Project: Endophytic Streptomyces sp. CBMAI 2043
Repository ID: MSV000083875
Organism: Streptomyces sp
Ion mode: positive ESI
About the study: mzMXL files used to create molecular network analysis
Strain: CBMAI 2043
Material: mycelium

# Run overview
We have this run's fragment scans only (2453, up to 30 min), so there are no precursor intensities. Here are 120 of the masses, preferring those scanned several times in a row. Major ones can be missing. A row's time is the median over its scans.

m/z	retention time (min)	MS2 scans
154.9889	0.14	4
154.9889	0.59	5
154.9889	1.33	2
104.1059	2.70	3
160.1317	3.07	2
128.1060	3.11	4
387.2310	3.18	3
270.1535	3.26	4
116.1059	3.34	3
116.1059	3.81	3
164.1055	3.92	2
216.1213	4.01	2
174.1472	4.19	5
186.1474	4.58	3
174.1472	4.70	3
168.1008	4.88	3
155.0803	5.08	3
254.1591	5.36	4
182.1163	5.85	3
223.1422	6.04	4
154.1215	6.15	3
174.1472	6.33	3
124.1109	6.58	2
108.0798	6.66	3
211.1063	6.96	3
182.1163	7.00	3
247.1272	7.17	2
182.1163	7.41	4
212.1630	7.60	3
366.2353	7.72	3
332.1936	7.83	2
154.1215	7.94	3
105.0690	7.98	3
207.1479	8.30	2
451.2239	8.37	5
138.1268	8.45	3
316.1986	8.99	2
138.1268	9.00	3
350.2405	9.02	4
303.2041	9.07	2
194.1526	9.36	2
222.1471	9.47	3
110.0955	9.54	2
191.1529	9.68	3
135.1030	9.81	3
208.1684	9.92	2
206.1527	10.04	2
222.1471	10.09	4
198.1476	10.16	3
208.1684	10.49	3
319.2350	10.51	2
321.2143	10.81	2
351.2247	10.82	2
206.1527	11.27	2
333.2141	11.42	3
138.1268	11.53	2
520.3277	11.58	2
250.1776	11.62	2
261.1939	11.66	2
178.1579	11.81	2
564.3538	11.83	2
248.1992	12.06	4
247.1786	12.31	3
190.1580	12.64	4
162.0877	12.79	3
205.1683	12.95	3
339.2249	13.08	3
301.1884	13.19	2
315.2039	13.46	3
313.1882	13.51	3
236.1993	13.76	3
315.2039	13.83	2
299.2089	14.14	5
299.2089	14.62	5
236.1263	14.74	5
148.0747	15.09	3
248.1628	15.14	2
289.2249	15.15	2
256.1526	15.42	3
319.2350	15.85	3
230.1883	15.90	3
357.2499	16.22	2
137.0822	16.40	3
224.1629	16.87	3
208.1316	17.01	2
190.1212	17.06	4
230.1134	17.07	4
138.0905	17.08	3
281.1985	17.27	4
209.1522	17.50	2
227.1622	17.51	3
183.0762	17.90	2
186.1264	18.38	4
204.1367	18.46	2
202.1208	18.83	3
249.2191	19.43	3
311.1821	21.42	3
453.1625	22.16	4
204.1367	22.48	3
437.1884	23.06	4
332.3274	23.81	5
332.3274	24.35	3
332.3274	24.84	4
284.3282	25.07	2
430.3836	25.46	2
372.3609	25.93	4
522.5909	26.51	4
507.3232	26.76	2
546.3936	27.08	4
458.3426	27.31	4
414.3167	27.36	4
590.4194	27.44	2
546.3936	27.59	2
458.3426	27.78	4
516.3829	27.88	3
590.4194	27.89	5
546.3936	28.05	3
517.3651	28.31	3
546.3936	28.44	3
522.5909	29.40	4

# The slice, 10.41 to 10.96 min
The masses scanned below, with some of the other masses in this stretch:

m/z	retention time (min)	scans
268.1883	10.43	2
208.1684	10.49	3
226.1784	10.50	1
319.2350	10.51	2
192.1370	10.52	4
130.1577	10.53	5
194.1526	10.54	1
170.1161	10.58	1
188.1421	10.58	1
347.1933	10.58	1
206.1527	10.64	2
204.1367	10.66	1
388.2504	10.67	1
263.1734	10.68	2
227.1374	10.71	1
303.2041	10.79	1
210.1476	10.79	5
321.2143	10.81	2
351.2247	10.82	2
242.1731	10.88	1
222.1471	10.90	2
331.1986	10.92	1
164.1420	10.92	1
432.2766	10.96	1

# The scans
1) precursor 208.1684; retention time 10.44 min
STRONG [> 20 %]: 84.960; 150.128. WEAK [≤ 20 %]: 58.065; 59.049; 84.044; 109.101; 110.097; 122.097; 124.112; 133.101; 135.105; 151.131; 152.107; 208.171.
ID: Composition C13H22NO+; not identified further. Confidence 0.99.
Assigned peaks:
  m/z 59.049 C3H7O+
  m/z 84.044 C4H6NO+
  m/z 109.101 C8H13+
  m/z 122.097 C8H12N+
  m/z 124.112 C8H14N+
  m/z 133.101 C10H13+
  m/z 135.105 C9H13N+•
  m/z 150.128 C10H16N+
  m/z 152.107 C9H14NO+
  m/z 208.171 C13H22NO+ (precursor)

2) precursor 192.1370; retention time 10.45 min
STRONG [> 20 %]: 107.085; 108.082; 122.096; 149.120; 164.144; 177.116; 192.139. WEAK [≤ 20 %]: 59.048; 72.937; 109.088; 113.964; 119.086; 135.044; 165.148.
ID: C12H18NO+; most likely C12H17NO as [M+H]+. No structure assigned. Confidence 0.83.
Assigned peaks:
  m/z 59.048 C3H7O+
  m/z 107.085 C8H11+
  m/z 108.082 C7H10N+
  m/z 119.086 C9H11+
  m/z 122.096 C8H12N+
  m/z 149.120 C10H15N+•
  m/z 164.144 C11H18N+
  m/z 177.116 C11H15NO+•
  m/z 192.139 C12H18NO+ (precursor)

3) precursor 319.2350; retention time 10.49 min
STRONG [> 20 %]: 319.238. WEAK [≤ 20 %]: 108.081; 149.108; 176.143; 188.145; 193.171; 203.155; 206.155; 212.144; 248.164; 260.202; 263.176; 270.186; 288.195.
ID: Tentative formulas, best first: C19H31N2O2+ 0.85. The first would be C19H30N2O2 as [M+H]+. Under C19H31N2O2+: assigned product ions: 288.195 C18H26NO2+, 270.186 C18H24NO+, 263.176 C15H23N2O2+, 260.202 C17H26NO+, 248.164 C15H22NO2+, 206.155 C13H20NO+, 203.155 C13H19N2+, 193.171 C12H21N2+, 176.143 C12H18N+, 149.108 C9H13N2+, 108.081 C7H10N+. Losses from the precursor: CH5N to 288.195, C4H8 to 263.176.

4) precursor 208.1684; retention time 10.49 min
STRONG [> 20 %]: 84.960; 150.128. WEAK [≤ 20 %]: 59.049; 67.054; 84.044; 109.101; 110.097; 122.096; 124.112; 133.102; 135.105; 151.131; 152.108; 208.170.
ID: Composition C13H22NO+; not identified further. Confidence 0.99.
Assigned peaks:
  m/z 59.049 C3H7O+
  m/z 84.044 C4H6NO+
  m/z 109.101 C8H13+
  m/z 110.097 C7H12N+
  m/z 122.096 C8H12N+
  m/z 124.112 C8H14N+
  m/z 133.102 C10H13+
  m/z 135.105 C9H13N+•
  m/z 150.128 C10H16N+
  m/z 152.108 C9H14NO+
  m/z 208.170 C13H22NO+ (precursor)

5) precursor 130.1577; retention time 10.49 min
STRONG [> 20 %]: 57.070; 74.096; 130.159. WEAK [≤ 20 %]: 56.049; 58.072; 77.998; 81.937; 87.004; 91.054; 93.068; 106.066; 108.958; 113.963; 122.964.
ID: Ion formula probably C8H20N+. Confidence 0.59.
Assigned peaks:
  m/z 57.070 C4H9+
  m/z 74.096 C4H12N+
  m/z 130.159 C8H20N+ (precursor)

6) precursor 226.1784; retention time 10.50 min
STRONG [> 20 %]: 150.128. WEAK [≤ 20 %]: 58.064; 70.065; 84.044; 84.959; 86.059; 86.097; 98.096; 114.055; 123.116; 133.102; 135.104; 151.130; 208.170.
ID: C13H24NO2+; most likely C13H23NO2 as [M+H]+. No structure assigned. Confidence 0.90.
Assigned peaks:
  m/z 86.097 C5H12N+
  m/z 150.128 C10H16N+
  m/z 208.170 C13H22NO+

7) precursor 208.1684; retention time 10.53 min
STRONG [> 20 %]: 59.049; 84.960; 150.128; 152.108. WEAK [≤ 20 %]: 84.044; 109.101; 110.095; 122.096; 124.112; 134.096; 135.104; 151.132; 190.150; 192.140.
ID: Comes out with scan 6, and the two masses fit one molecule, C13H23NO2, as [M+H]+ there and [M+H-H2O]+ here. So this ion is probably C13H22NO+.
Assigned peaks:
  m/z 59.049 C3H7O+
  m/z 84.044 C4H6NO+
  m/z 109.101 C8H13+
  m/z 122.096 C8H12N+
  m/z 124.112 C8H14N+
  m/z 134.096 C9H12N+
  m/z 135.104 C9H13N+•
  m/z 150.128 C10H16N+
  m/z 152.108 C9H14NO+

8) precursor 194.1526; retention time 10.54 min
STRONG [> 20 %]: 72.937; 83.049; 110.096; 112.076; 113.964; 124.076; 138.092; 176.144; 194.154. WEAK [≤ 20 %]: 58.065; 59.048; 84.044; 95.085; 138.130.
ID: C12H20NO+; most likely C12H19NO as [M+H]+. No structure assigned. Confidence 0.91.
Assigned peaks:
  m/z 58.065 C3H8N+
  m/z 59.048 C3H7O+
  m/z 83.049 C5H7O+
  m/z 84.044 C4H6NO+
  m/z 95.085 C7H11+
  m/z 110.096 C7H12N+
  m/z 112.076 C6H10NO+
  m/z 124.076 C7H10NO+
  m/z 138.092 C8H12NO+
  m/z 176.144 C12H18N+
  m/z 194.154 C12H20NO+ (precursor)

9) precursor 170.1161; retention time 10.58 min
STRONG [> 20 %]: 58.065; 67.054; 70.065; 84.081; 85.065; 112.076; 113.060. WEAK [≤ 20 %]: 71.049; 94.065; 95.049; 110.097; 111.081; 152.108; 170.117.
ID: Composition C9H16NO2+; not identified further. Confidence 1.00.
Assigned peaks:
  m/z 58.065 C3H8N+
  m/z 67.054 C5H7+
  m/z 70.065 C4H8N+
  m/z 71.049 C4H7O+
  m/z 84.081 C5H10N+
  m/z 85.065 C5H9O+
  m/z 94.065 C6H8N+
  m/z 95.049 C6H7O+
  m/z 110.097 C7H12N+
  m/z 111.081 C7H11O+
  m/z 112.076 C6H10NO+
  m/z 113.060 C6H9O2+
  m/z 152.108 C9H14NO+
  m/z 170.117 C9H16NO2+ (precursor)

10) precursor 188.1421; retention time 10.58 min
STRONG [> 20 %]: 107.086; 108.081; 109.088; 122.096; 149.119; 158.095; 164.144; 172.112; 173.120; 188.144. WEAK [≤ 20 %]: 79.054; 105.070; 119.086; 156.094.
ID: Ion formula probably C13H18N+. Confidence 0.80.
Assigned peaks:
  m/z 79.054 C6H7+
  m/z 105.070 C8H9+
  m/z 107.086 C8H11+
  m/z 108.081 C7H10N+
  m/z 119.086 C9H11+
  m/z 122.096 C8H12N+
  m/z 156.094 C12H12+•
  m/z 172.112 C12H14N+
  m/z 173.120 C12H15N+•
  m/z 188.144 C13H18N+ (precursor)

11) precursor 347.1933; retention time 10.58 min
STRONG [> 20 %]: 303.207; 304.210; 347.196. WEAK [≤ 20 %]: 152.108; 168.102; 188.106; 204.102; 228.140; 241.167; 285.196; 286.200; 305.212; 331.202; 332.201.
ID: Losses from the precursor: CO2 to 303.207. Fragments with one fitting formula: 152.108 C9H14NO+.

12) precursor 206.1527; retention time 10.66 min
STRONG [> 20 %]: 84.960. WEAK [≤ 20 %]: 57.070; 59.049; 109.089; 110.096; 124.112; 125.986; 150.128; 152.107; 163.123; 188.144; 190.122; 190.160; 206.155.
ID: C13H20NO+; most likely C13H19NO as [M+H]+. No structure assigned. Much of the strong signal is not assigned to this ion.

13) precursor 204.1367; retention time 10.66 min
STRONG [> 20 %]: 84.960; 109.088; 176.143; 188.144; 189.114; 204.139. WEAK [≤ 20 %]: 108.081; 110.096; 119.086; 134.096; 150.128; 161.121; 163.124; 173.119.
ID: Ion formula probably C13H18NO+.

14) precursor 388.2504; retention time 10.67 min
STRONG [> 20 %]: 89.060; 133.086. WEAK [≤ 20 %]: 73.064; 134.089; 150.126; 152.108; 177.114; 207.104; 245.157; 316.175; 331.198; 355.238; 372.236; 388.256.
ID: [M+NH4]+ of C16H34O9, probably Octaethylene glycol, OCCOCCOCCOCCOCCOCCOCCOCCO. Confidence 0.85. Likely class: Organooxygen compounds. A better scan would help confirm this.
Assigned peaks:
  m/z 73.064 C4H9O+
  m/z 89.060 C4H9O2+ (*CCOCCO)
  m/z 133.086 C6H13O3+ (*CCOCCOCCO)
  m/z 152.108 C9H14NO+
  m/z 388.256 C16H38NO9+ (precursor)
Possible structures for C16H34O9 [M+NH4]+ (probability):
  Octaethylene glycol, OCCOCCOCCOCCOCCOCCOCCOCCO: 0.85
  other: 0.15

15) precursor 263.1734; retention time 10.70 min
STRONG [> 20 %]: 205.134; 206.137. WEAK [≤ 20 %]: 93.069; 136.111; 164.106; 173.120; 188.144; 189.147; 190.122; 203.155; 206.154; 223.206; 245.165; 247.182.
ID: C15H23N2O2+; most likely C15H22N2O2 as [M+H]+. No structure assigned. Confidence 0.71.
Assigned peaks:
  m/z 188.144 C13H18N+
  m/z 190.122 C12H16NO+
  m/z 203.155 C13H19N2+
  m/z 205.134 C12H17N2O+
  m/z 206.154 C13H20NO+
  m/z 245.165 C15H21N2O+

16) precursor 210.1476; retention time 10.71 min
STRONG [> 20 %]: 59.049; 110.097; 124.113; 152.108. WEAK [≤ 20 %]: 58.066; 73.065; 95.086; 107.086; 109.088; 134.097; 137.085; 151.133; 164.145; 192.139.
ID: Composition C12H20NO2+; not identified further. Confidence 0.99.
Assigned peaks:
  m/z 58.066 C3H8N+
  m/z 59.049 C3H7O+
  m/z 73.065 C4H9O+
  m/z 95.086 C7H11+
  m/z 107.086 C8H11+
  m/z 110.097 C7H12N+
  m/z 124.113 C8H14N+
  m/z 134.097 C9H12N+
  m/z 152.108 C9H14NO+
  m/z 192.139 C12H18NO+

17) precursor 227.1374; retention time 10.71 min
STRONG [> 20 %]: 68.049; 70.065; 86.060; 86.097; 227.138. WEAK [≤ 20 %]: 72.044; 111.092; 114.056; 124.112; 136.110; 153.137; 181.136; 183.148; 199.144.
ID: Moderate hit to cyclo(L-Leu-L-4-Hyp), CC(C)CC1NC(=O)C2CC(O)CN2C1=O; C11H18N2O3 as [M+H]+. The formula is firmer than the structure.
Assigned peaks:
  m/z 68.049 C4H6N+
  m/z 70.065 C4H8N+
  m/z 72.044 C3H6NO+
  m/z 86.060 C4H8NO+
  m/z 86.097 C5H12N+
  m/z 114.056 C5H8NO2+
  m/z 124.112 C8H14N+
  m/z 199.144 C10H19N2O2+
  m/z 227.138 C11H19N2O3+ (precursor)

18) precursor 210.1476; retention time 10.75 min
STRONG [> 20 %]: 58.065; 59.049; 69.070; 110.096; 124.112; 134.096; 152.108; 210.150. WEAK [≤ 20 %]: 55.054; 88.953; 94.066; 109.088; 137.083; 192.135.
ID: Composition C12H20NO2+; not identified further. Confidence 0.99.
Assigned peaks:
  m/z 55.054 C4H7+
  m/z 58.065 C3H8N+
  m/z 59.049 C3H7O+
  m/z 69.070 C5H9+
  m/z 94.066 C6H8N+
  m/z 110.096 C7H12N+
  m/z 124.112 C8H14N+
  m/z 134.096 C9H12N+
  m/z 137.083 C8H11NO+•
  m/z 152.108 C9H14NO+
  m/z 210.150 C12H20NO2+ (precursor)

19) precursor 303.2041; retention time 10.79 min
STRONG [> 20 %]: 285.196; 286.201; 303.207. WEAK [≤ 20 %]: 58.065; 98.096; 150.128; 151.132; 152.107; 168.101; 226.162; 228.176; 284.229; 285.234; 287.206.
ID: C18H27N2O2+; most likely C18H26N2O2 as [M+H]+. No structure assigned. Confidence 0.91.
Assigned peaks:
  m/z 58.065 C3H8N+
  m/z 98.096 C6H12N+
  m/z 150.128 C10H16N+
  m/z 168.101 C9H14NO2+
  m/z 285.196 C18H25N2O+
  m/z 303.207 C18H27N2O2+ (precursor)

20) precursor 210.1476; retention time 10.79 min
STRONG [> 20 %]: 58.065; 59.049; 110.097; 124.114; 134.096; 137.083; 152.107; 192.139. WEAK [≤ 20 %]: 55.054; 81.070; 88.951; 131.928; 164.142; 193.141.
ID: C12H20NO2+; most likely C12H19NO2 as [M+H]+. No structure assigned. Confidence 0.90.
Assigned peaks:
  m/z 55.054 C4H7+
  m/z 58.065 C3H8N+
  m/z 59.049 C3H7O+
  m/z 81.070 C6H9+
  m/z 110.097 C7H12N+
  m/z 134.096 C9H12N+
  m/z 137.083 C8H11NO+•
  m/z 152.107 C9H14NO+
  m/z 192.139 C12H18NO+

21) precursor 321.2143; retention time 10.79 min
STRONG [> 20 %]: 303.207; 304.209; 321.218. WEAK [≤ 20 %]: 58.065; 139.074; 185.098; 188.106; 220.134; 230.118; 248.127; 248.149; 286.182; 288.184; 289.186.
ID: Composition C18H29N2O3+; not identified further. Another ion of the same compound would help confirm this. Confidence 0.92.
Assigned peaks:
  m/z 288.184 C17H24N2O2+•
  m/z 303.207 C18H27N2O2+
  m/z 321.218 C18H29N2O3+ (precursor)

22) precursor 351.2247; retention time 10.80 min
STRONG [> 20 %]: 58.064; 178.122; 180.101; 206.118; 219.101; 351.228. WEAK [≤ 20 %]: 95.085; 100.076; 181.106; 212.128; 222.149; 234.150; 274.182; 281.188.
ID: C19H31N2O4+; most likely C19H30N2O4 as [M+H]+. No structure assigned. Confidence 0.78.
Assigned peaks:
  m/z 58.064 C3H8N+
  m/z 95.085 C7H11+
  m/z 100.076 C5H10NO+
  m/z 178.122 C11H16NO+
  m/z 180.101 C10H14NO2+
  m/z 206.118 C12H16NO2+
  m/z 212.128 C11H18NO3+
  m/z 222.149 C13H20NO2+
  m/z 234.150 C14H20NO2+
  m/z 351.228 C19H31N2O4+ (precursor)

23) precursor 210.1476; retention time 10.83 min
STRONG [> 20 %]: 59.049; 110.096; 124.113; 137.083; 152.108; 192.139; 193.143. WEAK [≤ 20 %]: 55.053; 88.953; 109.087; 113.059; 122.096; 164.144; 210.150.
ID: C12H20NO2+; most likely C12H19NO2 as [M+H]+. No structure assigned. Confidence 0.94.
Assigned peaks:
  m/z 55.053 C4H7+
  m/z 59.049 C3H7O+
  m/z 110.096 C7H12N+
  m/z 122.096 C8H12N+
  m/z 124.113 C8H14N+
  m/z 137.083 C8H11NO+•
  m/z 152.108 C9H14NO+
  m/z 164.144 C11H18N+
  m/z 192.139 C12H18NO+
  m/z 210.150 C12H20NO2+ (precursor)

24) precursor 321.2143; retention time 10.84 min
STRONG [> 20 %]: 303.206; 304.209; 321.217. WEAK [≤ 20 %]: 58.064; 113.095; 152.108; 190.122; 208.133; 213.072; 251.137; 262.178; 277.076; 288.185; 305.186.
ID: C18H29N2O3+; most likely C18H28N2O3 as [M+H]+. No structure assigned. Confidence 0.80.
Assigned peaks:
  m/z 58.064 C3H8N+
  m/z 152.108 C9H14NO+
  m/z 190.122 C12H16NO+
  m/z 208.133 C12H18NO2+
  m/z 303.206 C18H27N2O2+
  m/z 305.186 C17H25N2O3+
  m/z 321.217 C18H29N2O3+ (precursor)

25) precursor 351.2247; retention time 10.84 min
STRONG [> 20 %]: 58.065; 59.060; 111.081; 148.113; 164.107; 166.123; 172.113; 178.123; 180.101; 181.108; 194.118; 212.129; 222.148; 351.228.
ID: C19H31N2O4+; most likely C19H30N2O4 as [M+H]+. No structure assigned. A better scan would help confirm this. Confidence 0.73.
Assigned peaks:
  m/z 58.065 C3H8N+
  m/z 59.060 C2H7N2+
  m/z 111.081 C7H11O+
  m/z 164.107 C10H14NO+
  m/z 166.123 C10H16NO+
  m/z 178.123 C11H16NO+
  m/z 194.118 C11H16NO2+
  m/z 212.129 C11H18NO3+
  m/z 351.228 C19H31N2O4+ (precursor)

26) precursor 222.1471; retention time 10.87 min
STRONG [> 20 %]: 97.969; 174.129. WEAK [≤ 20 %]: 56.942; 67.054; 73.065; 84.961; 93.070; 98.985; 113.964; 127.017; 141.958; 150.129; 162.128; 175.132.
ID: Ion formula probably C13H20NO2+. Confidence 0.82.
Assigned peaks:
  m/z 73.065 C4H9O+
  m/z 93.070 C7H9+
  m/z 174.129 C12H16N+

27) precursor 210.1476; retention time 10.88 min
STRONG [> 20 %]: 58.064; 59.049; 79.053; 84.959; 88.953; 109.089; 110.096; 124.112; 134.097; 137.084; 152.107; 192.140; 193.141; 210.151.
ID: Composition C12H20NO2+; not identified further. Confidence 0.96.
Assigned peaks:
  m/z 58.064 C3H8N+
  m/z 59.049 C3H7O+
  m/z 79.053 C6H7+
  m/z 110.096 C7H12N+
  m/z 124.112 C8H14N+
  m/z 134.097 C9H12N+
  m/z 137.084 C8H11NO+•
  m/z 152.107 C9H14NO+
  m/z 210.151 C12H20NO2+ (precursor)

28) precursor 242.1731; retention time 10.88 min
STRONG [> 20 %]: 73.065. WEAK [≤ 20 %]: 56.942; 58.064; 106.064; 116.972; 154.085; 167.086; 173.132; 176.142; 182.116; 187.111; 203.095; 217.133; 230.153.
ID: Ion formula probably C13H24NO3+. Confidence 0.84.
Assigned peaks:
  m/z 58.064 C3H8N+
  m/z 73.065 C4H9O+
  m/z 106.064 C7H8N+

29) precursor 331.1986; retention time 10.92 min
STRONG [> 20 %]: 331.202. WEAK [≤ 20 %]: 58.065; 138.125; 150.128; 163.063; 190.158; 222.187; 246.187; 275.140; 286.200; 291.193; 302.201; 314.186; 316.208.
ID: Ion formula probably C19H27N2O3+.

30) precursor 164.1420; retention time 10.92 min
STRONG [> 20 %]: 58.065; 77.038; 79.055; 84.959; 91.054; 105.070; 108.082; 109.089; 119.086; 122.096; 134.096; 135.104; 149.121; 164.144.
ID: C11H18N+; most likely C11H17N as [M+H]+. No structure assigned. Confidence 0.92.
Assigned peaks:
  m/z 58.065 C3H8N+
  m/z 77.038 C6H5+
  m/z 79.055 C6H7+
  m/z 91.054 C7H7+
  m/z 105.070 C8H9+
  m/z 108.082 C7H10N+
  m/z 119.086 C9H11+
  m/z 122.096 C8H12N+
  m/z 134.096 C9H12N+
  m/z 135.104 C9H13N+•
  m/z 149.121 C10H15N+•
  m/z 164.144 C11H18N+ (precursor)

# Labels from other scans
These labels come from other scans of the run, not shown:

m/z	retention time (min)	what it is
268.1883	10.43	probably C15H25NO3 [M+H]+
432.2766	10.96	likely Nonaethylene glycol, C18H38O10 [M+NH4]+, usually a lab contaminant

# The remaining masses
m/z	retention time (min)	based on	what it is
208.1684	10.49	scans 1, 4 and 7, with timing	probably [M+H-H2O]+ of the molecule that gives 226.1784 (C13H23NO2)
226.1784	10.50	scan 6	probably C13H23NO2 [M+H]+
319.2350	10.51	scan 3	unassigned
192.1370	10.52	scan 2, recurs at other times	probably C12H17NO [M+H]+ (perhaps background, or a peak's tail)
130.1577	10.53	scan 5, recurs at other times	tentatively C8H20N+ (perhaps background, or a peak's tail)
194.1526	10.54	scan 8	probably C12H19NO [M+H]+
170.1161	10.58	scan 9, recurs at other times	C9H16NO2+ (perhaps background, or a peak's tail)
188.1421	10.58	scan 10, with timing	probably [M+H-H2O]+ of the molecule that gives 206.1527 (C13H19NO)
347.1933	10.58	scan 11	unassigned
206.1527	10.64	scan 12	probably C13H19NO [M+H]+ (the spectrum may be mixed)
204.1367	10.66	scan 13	tentatively C13H18NO+
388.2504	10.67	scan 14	likely Octaethylene glycol, C16H34O9 [M+NH4]+, usually a lab contaminant
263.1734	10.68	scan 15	probably C15H22N2O2 [M+H]+
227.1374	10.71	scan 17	tentatively cyclo(L-Leu-L-4-Hyp) or an isomer, C11H18N2O3 [M+H]+
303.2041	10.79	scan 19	probably C18H26N2O2 [M+H]+
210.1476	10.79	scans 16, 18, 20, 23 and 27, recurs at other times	probably C12H19NO2 [M+H]+ (perhaps background, or a peak's tail)
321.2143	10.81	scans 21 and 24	probably C18H28N2O3 [M+H]+
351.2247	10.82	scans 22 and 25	probably C19H30N2O4 [M+H]+
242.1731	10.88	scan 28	tentatively C13H24NO3+
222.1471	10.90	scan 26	tentatively C13H20NO2+
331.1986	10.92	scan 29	tentatively C19H27N2O3+
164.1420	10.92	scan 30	probably C11H17N [M+H]+

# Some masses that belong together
- At 10.50 min, 2 masses probably come from one molecule, C13H23NO2: 226.1784 [M+H]+ and 208.1684 [M+H-H2O]+.
- At 10.64 min, 2 masses probably come from one molecule, C13H19NO: 206.1527 [M+H]+ and 188.1421 [M+H-H2O]+.